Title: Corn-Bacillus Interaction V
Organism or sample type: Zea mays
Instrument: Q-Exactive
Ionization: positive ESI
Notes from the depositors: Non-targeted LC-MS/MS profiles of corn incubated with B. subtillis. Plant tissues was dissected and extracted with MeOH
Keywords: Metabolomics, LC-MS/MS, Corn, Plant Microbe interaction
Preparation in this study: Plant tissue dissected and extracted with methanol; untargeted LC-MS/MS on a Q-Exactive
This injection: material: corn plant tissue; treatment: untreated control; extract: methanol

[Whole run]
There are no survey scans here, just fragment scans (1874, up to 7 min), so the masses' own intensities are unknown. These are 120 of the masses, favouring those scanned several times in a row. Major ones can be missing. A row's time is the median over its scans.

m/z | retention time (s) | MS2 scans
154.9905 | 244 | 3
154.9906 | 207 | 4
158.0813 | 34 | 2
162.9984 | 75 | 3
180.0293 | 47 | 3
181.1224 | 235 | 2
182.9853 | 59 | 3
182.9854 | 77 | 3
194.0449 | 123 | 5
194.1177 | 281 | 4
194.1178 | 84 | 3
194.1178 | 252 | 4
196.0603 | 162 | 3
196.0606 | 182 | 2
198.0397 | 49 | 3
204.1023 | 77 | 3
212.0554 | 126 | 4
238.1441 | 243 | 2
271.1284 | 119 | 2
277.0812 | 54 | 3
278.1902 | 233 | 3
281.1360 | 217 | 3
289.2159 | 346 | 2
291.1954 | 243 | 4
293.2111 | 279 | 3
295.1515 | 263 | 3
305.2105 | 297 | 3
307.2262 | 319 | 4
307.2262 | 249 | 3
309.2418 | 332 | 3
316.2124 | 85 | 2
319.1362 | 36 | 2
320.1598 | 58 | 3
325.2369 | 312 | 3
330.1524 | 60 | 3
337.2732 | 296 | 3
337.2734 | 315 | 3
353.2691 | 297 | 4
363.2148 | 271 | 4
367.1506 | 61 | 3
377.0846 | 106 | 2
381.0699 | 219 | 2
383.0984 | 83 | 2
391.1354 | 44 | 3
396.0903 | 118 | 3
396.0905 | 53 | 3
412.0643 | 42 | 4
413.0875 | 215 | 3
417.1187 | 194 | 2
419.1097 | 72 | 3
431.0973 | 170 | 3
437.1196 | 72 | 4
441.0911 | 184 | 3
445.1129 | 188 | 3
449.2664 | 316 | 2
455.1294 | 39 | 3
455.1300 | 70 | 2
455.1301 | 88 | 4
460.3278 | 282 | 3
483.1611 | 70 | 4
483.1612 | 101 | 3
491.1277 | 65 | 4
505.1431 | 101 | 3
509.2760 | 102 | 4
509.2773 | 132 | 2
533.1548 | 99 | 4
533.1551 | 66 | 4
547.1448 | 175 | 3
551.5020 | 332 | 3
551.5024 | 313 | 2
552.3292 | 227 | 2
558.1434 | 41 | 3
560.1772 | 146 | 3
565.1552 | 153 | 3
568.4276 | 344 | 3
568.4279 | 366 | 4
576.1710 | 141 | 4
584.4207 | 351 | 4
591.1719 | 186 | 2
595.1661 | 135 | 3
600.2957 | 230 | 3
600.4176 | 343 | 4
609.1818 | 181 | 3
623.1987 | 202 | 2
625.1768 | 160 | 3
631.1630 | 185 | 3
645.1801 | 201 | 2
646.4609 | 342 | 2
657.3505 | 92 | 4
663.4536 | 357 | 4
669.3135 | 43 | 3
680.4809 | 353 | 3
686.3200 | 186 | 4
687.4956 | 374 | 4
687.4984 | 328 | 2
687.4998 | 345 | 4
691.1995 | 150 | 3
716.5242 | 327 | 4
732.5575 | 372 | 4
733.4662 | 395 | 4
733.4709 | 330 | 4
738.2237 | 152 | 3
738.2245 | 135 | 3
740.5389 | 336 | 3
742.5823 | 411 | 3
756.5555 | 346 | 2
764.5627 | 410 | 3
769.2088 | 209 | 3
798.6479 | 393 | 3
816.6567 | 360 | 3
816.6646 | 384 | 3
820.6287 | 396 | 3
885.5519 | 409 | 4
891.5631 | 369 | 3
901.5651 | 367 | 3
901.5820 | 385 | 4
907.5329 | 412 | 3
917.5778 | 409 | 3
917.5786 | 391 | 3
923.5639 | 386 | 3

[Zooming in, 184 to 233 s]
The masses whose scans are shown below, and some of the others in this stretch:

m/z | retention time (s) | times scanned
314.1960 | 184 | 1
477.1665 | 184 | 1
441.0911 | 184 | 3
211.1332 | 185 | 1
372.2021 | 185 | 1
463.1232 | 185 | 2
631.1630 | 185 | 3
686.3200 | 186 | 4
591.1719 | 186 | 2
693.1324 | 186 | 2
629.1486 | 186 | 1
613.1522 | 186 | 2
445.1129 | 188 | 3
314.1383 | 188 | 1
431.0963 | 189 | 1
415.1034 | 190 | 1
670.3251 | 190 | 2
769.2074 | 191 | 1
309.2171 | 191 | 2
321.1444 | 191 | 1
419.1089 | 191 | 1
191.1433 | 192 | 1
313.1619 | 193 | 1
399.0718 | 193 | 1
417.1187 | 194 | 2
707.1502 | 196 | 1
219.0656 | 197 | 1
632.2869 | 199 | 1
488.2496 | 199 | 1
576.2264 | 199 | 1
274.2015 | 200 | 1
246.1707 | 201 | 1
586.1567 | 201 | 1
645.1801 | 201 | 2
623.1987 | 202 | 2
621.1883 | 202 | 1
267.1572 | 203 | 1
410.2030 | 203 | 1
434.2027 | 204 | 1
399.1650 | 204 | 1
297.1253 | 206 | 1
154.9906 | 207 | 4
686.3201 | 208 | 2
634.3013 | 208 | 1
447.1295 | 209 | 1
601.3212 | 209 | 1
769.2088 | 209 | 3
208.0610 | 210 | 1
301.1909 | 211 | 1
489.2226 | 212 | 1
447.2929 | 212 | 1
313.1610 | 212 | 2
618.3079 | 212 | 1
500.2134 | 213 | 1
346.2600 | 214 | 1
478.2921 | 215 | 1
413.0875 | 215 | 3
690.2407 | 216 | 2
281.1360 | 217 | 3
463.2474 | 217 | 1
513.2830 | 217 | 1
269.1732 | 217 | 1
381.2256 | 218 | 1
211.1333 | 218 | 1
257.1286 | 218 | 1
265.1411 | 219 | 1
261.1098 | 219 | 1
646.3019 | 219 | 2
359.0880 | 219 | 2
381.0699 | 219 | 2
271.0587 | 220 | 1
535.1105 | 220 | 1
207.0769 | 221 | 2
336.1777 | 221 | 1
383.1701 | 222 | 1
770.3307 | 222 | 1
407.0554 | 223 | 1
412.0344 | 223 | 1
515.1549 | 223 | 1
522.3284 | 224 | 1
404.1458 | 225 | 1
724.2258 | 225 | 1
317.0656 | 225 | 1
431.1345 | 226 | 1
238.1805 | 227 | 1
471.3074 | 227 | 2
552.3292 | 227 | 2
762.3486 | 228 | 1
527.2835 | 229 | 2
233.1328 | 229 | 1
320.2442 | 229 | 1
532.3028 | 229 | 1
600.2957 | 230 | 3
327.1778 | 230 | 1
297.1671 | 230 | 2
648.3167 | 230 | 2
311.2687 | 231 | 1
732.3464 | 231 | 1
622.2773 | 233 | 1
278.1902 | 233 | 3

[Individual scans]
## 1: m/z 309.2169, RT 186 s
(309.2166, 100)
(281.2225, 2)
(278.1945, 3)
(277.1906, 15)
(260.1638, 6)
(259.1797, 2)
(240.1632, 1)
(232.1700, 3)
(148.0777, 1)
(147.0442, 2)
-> Neutral losses: CO to 281.2225, CH4O to 277.1906. Best ion formula, uncertain: C17H29N2O3+. A better scan would help confirm this. Confidence 0.71.

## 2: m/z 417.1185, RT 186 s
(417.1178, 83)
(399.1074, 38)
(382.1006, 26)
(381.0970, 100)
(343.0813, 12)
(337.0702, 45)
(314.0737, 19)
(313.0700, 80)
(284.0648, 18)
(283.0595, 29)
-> Neutral losses: H2O to 399.1074, 2 H2O to 381.0970. Fragments: 381.0970 C21H17O7+, 313.0700 C17H13O6+. [M+H]+ of C21H20O9; a weak lead is CC1OC(c2c(O)cc(O)c3c(=O)cc(-c4ccc(O)cc4)oc23)C(O)C(O)C1O or something close to it. Confidence 0.51. Likely class: Flavonoids.
Ranked candidates for C21H20O9 [M+H]+:
- CC1OC(c2c(O)cc(O)c3c(=O)cc(-c4ccc(O)cc4)oc23)C(O)C(O)C1O: 0.28
- other: 0.72

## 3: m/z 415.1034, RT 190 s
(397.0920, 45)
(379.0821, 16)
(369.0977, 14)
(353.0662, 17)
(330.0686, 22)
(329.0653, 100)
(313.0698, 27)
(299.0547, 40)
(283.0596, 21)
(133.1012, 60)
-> Neutral losses: H2O to 397.0920, 2 H2O to 379.0821, CH2O2 to 369.0977, C5H8O4 to 283.0596. Ion C21H19O9+, likely [M+H]+ of C21H18O9; structure open. Confidence 0.82. Likely class: Flavonoids.

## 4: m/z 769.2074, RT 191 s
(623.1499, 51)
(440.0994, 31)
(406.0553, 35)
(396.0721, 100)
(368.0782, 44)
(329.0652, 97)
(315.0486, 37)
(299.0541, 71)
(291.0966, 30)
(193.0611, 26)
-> Neutral losses: C6H10O4 to 623.1499.

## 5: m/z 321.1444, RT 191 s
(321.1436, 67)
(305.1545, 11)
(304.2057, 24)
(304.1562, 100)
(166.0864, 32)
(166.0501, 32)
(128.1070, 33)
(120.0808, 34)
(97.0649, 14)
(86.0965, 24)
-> Fragments with one fitting formula: 120.0808 C8H10N+, 86.0965 C5H12N+.

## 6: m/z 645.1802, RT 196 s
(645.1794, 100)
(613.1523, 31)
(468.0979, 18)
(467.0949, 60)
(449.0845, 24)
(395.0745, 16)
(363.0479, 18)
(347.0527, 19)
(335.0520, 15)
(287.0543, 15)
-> Peaks explained: 613.1523 C28H30NaO14+, 467.0949 C22H20NaO10+, 449.0845 C22H18NaO9+, 363.0479 C18H12NaO7+, 347.0527 C18H12NaO6+, 335.0520 C17H12NaO6+. Ion C29H34NaO15+, likely [M+Na]+ of C29H34O15; structure open. Confidence 0.95. Likely class: Flavonoids.

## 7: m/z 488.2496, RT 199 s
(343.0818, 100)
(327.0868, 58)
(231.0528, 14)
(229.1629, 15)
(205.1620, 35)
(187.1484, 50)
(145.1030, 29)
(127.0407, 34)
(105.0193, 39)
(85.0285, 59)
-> Fragments: 187.1484 C14H19+, 85.0285 C4H5O2+. Best ion formula, uncertain: C23H38NO10+. Some main peaks are unassigned, so the spectrum may be mixed.

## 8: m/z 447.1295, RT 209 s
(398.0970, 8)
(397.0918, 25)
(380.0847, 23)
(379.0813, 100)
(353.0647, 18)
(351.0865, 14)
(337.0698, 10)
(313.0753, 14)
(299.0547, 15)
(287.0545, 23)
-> Fragments: 397.0918 C21H17O8+, 379.0813 C21H15O7+, 353.0647 C19H13O7+, 287.0545 C15H11O6+. Ion C22H23O10+, likely [M+H]+ of C22H22O10; structure open. Confidence 0.93.

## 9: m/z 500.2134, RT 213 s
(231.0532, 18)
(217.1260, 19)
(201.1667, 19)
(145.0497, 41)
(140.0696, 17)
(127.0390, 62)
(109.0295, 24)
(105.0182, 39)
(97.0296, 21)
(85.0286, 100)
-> Fragment formulas: 145.0497 C6H9O4+, 127.0390 C6H7O3+, 105.0182 C3H5O4+, 85.0286 C4H5O2+. Best ion formula, uncertain: C23H34NO11+. Confidence 0.79.

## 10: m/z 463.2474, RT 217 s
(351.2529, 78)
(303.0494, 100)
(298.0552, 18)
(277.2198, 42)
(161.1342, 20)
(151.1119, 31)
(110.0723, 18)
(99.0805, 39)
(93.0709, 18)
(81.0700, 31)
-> Fragments with one fitting formula: 93.0709 C7H9+, 81.0700 C6H9+.

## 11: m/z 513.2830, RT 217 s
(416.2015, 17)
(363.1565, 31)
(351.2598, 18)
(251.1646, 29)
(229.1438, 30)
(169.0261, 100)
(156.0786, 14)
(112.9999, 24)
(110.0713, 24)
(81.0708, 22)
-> Fragments with one fitting formula: 81.0708 C6H9+.

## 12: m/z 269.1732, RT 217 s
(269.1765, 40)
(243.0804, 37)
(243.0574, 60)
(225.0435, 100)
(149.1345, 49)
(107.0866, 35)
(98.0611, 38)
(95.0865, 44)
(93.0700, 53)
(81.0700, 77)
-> Assigned product ions: 95.0865 C7H11+, 93.0700 C7H9+, 81.0700 C6H9+. The ion is C15H25O4+.

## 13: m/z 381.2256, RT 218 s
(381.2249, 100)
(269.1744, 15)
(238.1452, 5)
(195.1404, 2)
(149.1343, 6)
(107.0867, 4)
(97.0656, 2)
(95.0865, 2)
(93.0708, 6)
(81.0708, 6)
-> Best ion formula, uncertain: C21H33O6+. A better scan would help confirm this. Confidence 0.56.

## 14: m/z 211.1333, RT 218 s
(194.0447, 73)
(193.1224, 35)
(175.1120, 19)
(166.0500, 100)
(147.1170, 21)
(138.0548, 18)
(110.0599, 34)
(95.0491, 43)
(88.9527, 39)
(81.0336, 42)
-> Neutral losses: H2O to 193.1224, 2 H2O to 175.1120, CH2O2 + H2O to 147.1170. Assigned product ions: 95.0491 C6H7O+, 81.0336 C5H5O+. The ion is C12H19O3+. Confidence 0.99.

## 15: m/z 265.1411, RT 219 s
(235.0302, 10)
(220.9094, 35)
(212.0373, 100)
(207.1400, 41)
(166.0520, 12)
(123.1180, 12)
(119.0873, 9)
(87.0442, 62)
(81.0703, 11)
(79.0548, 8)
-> Fragments with one fitting formula: 87.0442 C4H7O2+, 81.0703 C6H9+, 79.0548 C6H7+.

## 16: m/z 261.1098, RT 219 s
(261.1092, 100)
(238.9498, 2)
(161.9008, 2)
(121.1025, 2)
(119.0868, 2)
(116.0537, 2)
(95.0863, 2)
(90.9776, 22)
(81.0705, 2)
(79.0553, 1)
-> Likely inorganic or metal-containing ion. Confidence 0.80.

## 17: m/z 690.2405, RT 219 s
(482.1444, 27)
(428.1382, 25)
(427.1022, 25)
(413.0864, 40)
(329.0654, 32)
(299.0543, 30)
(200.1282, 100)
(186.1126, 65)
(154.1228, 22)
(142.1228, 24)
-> Ranked ion formulas (unconfirmed): C33H40NO15+, score 0.23.

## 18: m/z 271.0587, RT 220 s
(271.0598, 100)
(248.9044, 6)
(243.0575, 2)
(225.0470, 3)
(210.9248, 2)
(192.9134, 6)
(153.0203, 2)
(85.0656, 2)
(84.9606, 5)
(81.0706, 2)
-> Likely inorganic or metal-containing ion. A better scan would help confirm this. Confidence 0.71.

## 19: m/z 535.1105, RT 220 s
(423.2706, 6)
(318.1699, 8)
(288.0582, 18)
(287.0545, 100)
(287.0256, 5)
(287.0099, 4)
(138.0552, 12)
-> Assigned ions: 287.0545 C15H11O6+, 287.0256 C7H11O12+. The ion is C24H23O14+. Confidence 0.99. Likely class: Flavonoids.

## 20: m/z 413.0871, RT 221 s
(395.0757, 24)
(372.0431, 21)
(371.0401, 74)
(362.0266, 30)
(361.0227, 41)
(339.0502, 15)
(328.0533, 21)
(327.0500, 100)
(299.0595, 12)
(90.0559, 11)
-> Neutral losses: H2O to 395.0757, C3H6 to 371.0401. Ion C21H17O9+, likely [M+H]+ of C21H16O9; structure open. A better scan would help confirm this. Confidence 0.75.

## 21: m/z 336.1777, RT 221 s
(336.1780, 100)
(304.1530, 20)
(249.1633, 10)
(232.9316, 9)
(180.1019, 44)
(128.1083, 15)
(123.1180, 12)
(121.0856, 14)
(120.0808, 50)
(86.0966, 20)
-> Neutral losses: CH4O to 304.1530. Best ion formula, uncertain: C16H27NNaO5+. This ion alone may not settle the call. Confidence 0.67.

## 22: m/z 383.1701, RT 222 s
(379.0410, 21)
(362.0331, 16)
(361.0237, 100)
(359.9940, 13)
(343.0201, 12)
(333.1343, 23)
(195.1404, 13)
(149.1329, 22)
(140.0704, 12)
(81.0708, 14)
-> Best ion formula, uncertain: C19H27O8+. A better scan would help confirm this. Some main peaks are unassigned, so the spectrum may be mixed.

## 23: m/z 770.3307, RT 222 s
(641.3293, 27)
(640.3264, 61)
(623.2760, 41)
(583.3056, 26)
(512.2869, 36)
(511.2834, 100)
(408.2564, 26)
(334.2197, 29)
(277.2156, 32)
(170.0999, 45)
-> No confident match or formula.

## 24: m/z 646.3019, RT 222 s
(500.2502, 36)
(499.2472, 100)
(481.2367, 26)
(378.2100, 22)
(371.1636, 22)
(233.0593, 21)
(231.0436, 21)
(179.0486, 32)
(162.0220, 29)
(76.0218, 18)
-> No confident match or formula.

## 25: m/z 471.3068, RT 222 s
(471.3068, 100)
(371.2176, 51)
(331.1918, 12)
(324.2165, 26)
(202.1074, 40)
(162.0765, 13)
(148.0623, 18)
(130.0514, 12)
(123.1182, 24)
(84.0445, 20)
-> Best ion formula, uncertain: C24H43N2O7+. A better scan would help confirm this. Confidence 0.76.

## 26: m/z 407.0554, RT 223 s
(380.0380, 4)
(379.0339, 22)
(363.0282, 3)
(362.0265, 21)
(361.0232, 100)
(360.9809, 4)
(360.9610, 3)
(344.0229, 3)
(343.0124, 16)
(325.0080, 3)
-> Best ion formula, uncertain: C25H11O6+. Possibly formed in the source. Some main peaks are unassigned, so the spectrum may be mixed.

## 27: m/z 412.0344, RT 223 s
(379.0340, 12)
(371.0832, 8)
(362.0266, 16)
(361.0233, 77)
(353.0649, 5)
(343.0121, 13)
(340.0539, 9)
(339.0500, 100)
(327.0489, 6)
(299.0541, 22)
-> Ranked ion formulas (unconfirmed): C15H14F3KN3O3S+, score 0.66. The first would be C15H14F3N3O3S as [M+K]+. Assuming C15H14F3KN3O3S+: assigned ions: 379.0340 C15H14F2KN2O3S+, 299.0541 C14H13F2O3S+.

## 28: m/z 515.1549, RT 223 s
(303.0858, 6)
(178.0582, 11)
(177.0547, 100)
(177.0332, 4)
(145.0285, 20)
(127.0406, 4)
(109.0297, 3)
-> Fragments: 177.0547 C10H9O3+, 145.0285 C9H5O2+. Ion C26H27O11+, likely [M+H]+ of C26H26O11; structure open. Confidence 0.71. Likely class: Cinnamic acids and derivatives.
Ranked candidates for C26H28O12 [M+H-H2O]+:
- COc1cc(C=CC(=O)OC2C(O)C(O)C(O)C(OC(=O)C=Cc3ccc(O)c(OC)c3)C2O)ccc1O: 0.09
- COc1cc(C=CC(=O)OC2C(O)C(O)C(OC(=O)C=Cc3ccc(O)c(OC)c3)C(O)C2O)ccc1O: 0.06
- other: 0.85

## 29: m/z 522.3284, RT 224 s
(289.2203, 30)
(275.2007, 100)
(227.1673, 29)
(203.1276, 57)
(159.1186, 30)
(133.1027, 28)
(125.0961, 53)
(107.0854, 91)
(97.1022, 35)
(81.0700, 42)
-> Fragments with one fitting formula: 107.0854 C8H11+, 97.1022 C7H13+, 81.0700 C6H9+.

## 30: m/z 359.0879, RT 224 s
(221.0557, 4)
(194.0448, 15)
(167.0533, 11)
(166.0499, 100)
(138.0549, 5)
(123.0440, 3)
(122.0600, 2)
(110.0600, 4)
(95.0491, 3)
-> Ranked ion formulas (unconfirmed): C12H20N2NaO7S+, score 0.28.

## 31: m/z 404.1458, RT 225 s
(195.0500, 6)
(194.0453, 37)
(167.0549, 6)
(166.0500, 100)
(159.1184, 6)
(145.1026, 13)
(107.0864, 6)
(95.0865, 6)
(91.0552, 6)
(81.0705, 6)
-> Fragments with one fitting formula: 107.0864 C8H11+, 95.0865 C7H11+, 91.0552 C7H7+, 81.0705 C6H9+.

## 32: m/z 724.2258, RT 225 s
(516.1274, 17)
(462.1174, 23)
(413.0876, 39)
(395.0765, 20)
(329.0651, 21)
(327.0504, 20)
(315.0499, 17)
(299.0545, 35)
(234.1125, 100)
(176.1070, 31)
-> No confident match or formula.

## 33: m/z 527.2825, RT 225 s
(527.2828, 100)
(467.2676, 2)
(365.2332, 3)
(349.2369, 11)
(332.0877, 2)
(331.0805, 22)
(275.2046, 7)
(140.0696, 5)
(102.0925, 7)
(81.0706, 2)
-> The ion is C25H44NaO10+. This ion alone may not settle the call.

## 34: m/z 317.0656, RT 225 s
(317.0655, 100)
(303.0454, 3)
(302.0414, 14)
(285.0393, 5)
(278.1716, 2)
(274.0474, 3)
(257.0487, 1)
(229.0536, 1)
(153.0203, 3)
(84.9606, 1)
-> Neutral losses: CH4O to 285.0393. The ion is C16H13O7+. A better scan would help confirm this. Confidence 0.98.

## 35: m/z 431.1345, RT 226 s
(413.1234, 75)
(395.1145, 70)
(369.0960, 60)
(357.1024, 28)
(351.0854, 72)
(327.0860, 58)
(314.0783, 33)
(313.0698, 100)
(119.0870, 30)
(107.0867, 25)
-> Neutral losses: H2O to 413.1234, 2 H2O to 395.1145. Assigned ions: 413.1234 C22H21O8+, 313.0698 C17H13O6+. Ion C22H23O9+, likely [M+H]+ of C22H22O9; structure open. Confidence 0.96.
Ranked candidates for C22H22O9 [M+H]+:
- Alternanthin, COc1cc(-c2cc(=O)c3c(O)c(C4CC(O)C(O)C(C)O4)c(O)cc3o2)ccc1O: 0.16
- Torosaflavone B, COc1ccc(-c2cc(=O)c3c(O)c(C4CC(O)C(O)C(C)O4)c(O)cc3o2)cc1O: 0.06
- other: 0.78

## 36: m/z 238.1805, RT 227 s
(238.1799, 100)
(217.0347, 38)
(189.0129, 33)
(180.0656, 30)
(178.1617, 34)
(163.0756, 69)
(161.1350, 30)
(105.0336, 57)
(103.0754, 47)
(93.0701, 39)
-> Assigned ions: 105.0336 C7H5O+, 103.0754 C5H11O2+. Best ion formula, uncertain: C14H24NO2+.

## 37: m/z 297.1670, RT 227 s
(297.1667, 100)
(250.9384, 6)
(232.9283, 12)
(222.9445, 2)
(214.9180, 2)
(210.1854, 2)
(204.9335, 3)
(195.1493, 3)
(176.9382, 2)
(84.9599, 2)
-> Likely inorganic or metal-containing ion. A better scan would help confirm this. Confidence 0.78.

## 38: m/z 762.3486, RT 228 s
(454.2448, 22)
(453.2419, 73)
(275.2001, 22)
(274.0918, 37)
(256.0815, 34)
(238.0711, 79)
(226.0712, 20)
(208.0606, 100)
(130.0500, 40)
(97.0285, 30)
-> Fragments with one fitting formula: 130.0500 C5H8NO3+.

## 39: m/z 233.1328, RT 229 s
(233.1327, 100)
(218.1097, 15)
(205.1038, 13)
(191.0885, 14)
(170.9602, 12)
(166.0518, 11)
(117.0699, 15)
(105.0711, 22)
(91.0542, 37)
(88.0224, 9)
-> The ion is C18H17+. A better scan would help confirm this.

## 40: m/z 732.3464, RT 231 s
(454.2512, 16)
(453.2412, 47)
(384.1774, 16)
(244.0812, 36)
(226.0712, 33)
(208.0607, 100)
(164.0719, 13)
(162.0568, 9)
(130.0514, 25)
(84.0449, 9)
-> Fragments: 244.0812 C9H9F3N5+, 164.0719 C6H11FNO3+, 162.0568 C6H9FNO3+, 84.0449 C4H6NO+. C39H45F3N7O4+ fits the precursor's mass; [M+H]+ of C39H44F3N7O4. Structure not assigned.

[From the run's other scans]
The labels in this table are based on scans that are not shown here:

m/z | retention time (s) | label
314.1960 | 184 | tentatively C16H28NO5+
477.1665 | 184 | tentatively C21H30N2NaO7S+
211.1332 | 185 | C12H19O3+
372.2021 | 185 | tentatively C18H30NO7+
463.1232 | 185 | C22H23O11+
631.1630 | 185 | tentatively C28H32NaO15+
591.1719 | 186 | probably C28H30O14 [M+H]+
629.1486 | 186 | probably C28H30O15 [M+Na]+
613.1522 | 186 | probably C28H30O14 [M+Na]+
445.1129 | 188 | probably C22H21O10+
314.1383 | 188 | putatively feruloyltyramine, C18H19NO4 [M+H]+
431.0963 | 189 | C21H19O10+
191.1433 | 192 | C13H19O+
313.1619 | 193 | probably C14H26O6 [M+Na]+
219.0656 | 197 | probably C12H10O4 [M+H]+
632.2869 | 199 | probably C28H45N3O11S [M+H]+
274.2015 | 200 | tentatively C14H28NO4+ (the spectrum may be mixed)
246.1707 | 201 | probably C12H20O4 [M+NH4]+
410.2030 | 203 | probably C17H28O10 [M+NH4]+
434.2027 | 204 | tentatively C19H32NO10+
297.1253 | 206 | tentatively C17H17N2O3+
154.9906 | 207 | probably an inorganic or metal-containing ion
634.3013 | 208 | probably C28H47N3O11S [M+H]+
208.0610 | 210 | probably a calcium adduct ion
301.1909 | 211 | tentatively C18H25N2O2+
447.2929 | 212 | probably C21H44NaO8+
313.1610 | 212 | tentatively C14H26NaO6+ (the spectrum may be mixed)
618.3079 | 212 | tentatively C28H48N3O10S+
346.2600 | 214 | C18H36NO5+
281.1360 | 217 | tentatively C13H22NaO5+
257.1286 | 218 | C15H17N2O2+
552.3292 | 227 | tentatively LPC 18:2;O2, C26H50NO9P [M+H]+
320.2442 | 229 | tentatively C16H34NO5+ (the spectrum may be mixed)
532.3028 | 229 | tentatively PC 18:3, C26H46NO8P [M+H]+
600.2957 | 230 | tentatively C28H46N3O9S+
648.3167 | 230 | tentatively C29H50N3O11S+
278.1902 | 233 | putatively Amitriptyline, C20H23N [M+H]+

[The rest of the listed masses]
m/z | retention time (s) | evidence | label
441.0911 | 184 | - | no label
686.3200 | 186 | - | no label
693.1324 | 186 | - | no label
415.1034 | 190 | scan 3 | probably C21H18O9 [M+H]+
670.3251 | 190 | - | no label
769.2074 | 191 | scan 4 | no label
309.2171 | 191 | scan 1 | tentatively C17H29N2O3+
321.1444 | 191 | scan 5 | no label
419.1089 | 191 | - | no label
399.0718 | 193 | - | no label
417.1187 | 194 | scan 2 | tentatively CC1OC(c2c(O)cc(O)c3c(=O)cc(-c4ccc(O)cc4)oc23)C(O)C(O)C1O or an isomer, C21H20O9 [M+H]+
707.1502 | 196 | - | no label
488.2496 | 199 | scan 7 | tentatively C23H38NO10+ (the spectrum may be mixed)
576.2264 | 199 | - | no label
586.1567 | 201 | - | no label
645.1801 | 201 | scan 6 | probably C29H34O15 [M+Na]+
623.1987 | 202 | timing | probably [M+H]+ of the molecule that gives 645.1801 (C29H34O15)
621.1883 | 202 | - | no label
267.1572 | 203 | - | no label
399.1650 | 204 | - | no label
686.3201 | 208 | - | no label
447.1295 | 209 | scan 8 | probably C22H22O10 [M+H]+
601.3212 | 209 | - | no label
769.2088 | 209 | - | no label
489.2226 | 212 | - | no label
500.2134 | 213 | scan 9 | tentatively C23H34NO11+
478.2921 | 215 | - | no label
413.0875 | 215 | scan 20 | probably C21H16O9 [M+H]+
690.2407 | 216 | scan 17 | no label
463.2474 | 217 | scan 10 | no label
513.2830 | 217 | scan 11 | no label
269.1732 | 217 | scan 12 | probably C15H25O4+
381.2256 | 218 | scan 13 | tentatively C21H33O6+
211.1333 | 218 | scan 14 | C12H19O3+
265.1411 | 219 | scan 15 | no label
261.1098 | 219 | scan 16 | probably an inorganic or metal-containing ion
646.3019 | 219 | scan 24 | no label
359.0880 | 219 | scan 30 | no label
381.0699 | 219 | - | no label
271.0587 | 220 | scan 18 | probably an inorganic or metal-containing ion
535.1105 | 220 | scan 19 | C24H23O14+
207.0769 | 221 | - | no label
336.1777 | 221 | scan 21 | tentatively C16H27NNaO5+
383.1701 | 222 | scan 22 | tentatively C19H27O8+ (the spectrum may be mixed)
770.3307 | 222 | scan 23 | no label
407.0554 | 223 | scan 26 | tentatively C25H11O6+ (the spectrum may be mixed)
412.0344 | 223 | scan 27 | no label
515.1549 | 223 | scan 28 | probably C26H26O11 [M+H]+
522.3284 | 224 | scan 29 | no label
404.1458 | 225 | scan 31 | no label
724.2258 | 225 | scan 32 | no label
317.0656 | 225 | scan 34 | probably C16H13O7+
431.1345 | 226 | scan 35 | probably C22H22O9 [M+H]+
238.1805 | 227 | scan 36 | tentatively C14H24NO2+
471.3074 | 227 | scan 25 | tentatively C24H43N2O7+
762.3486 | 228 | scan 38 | no label
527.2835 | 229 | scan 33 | probably C25H44NaO10+
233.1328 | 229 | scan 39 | probably C18H17+
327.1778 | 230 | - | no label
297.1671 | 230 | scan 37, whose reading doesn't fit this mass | no label
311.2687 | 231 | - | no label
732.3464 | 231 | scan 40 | probably C39H44F3N7O4 [M+H]+
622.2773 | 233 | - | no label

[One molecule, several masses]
- At 201 s, 2 masses probably come from one molecule, C29H34O15: 645.1801 [M+Na]+ and 623.1987 [M+H]+.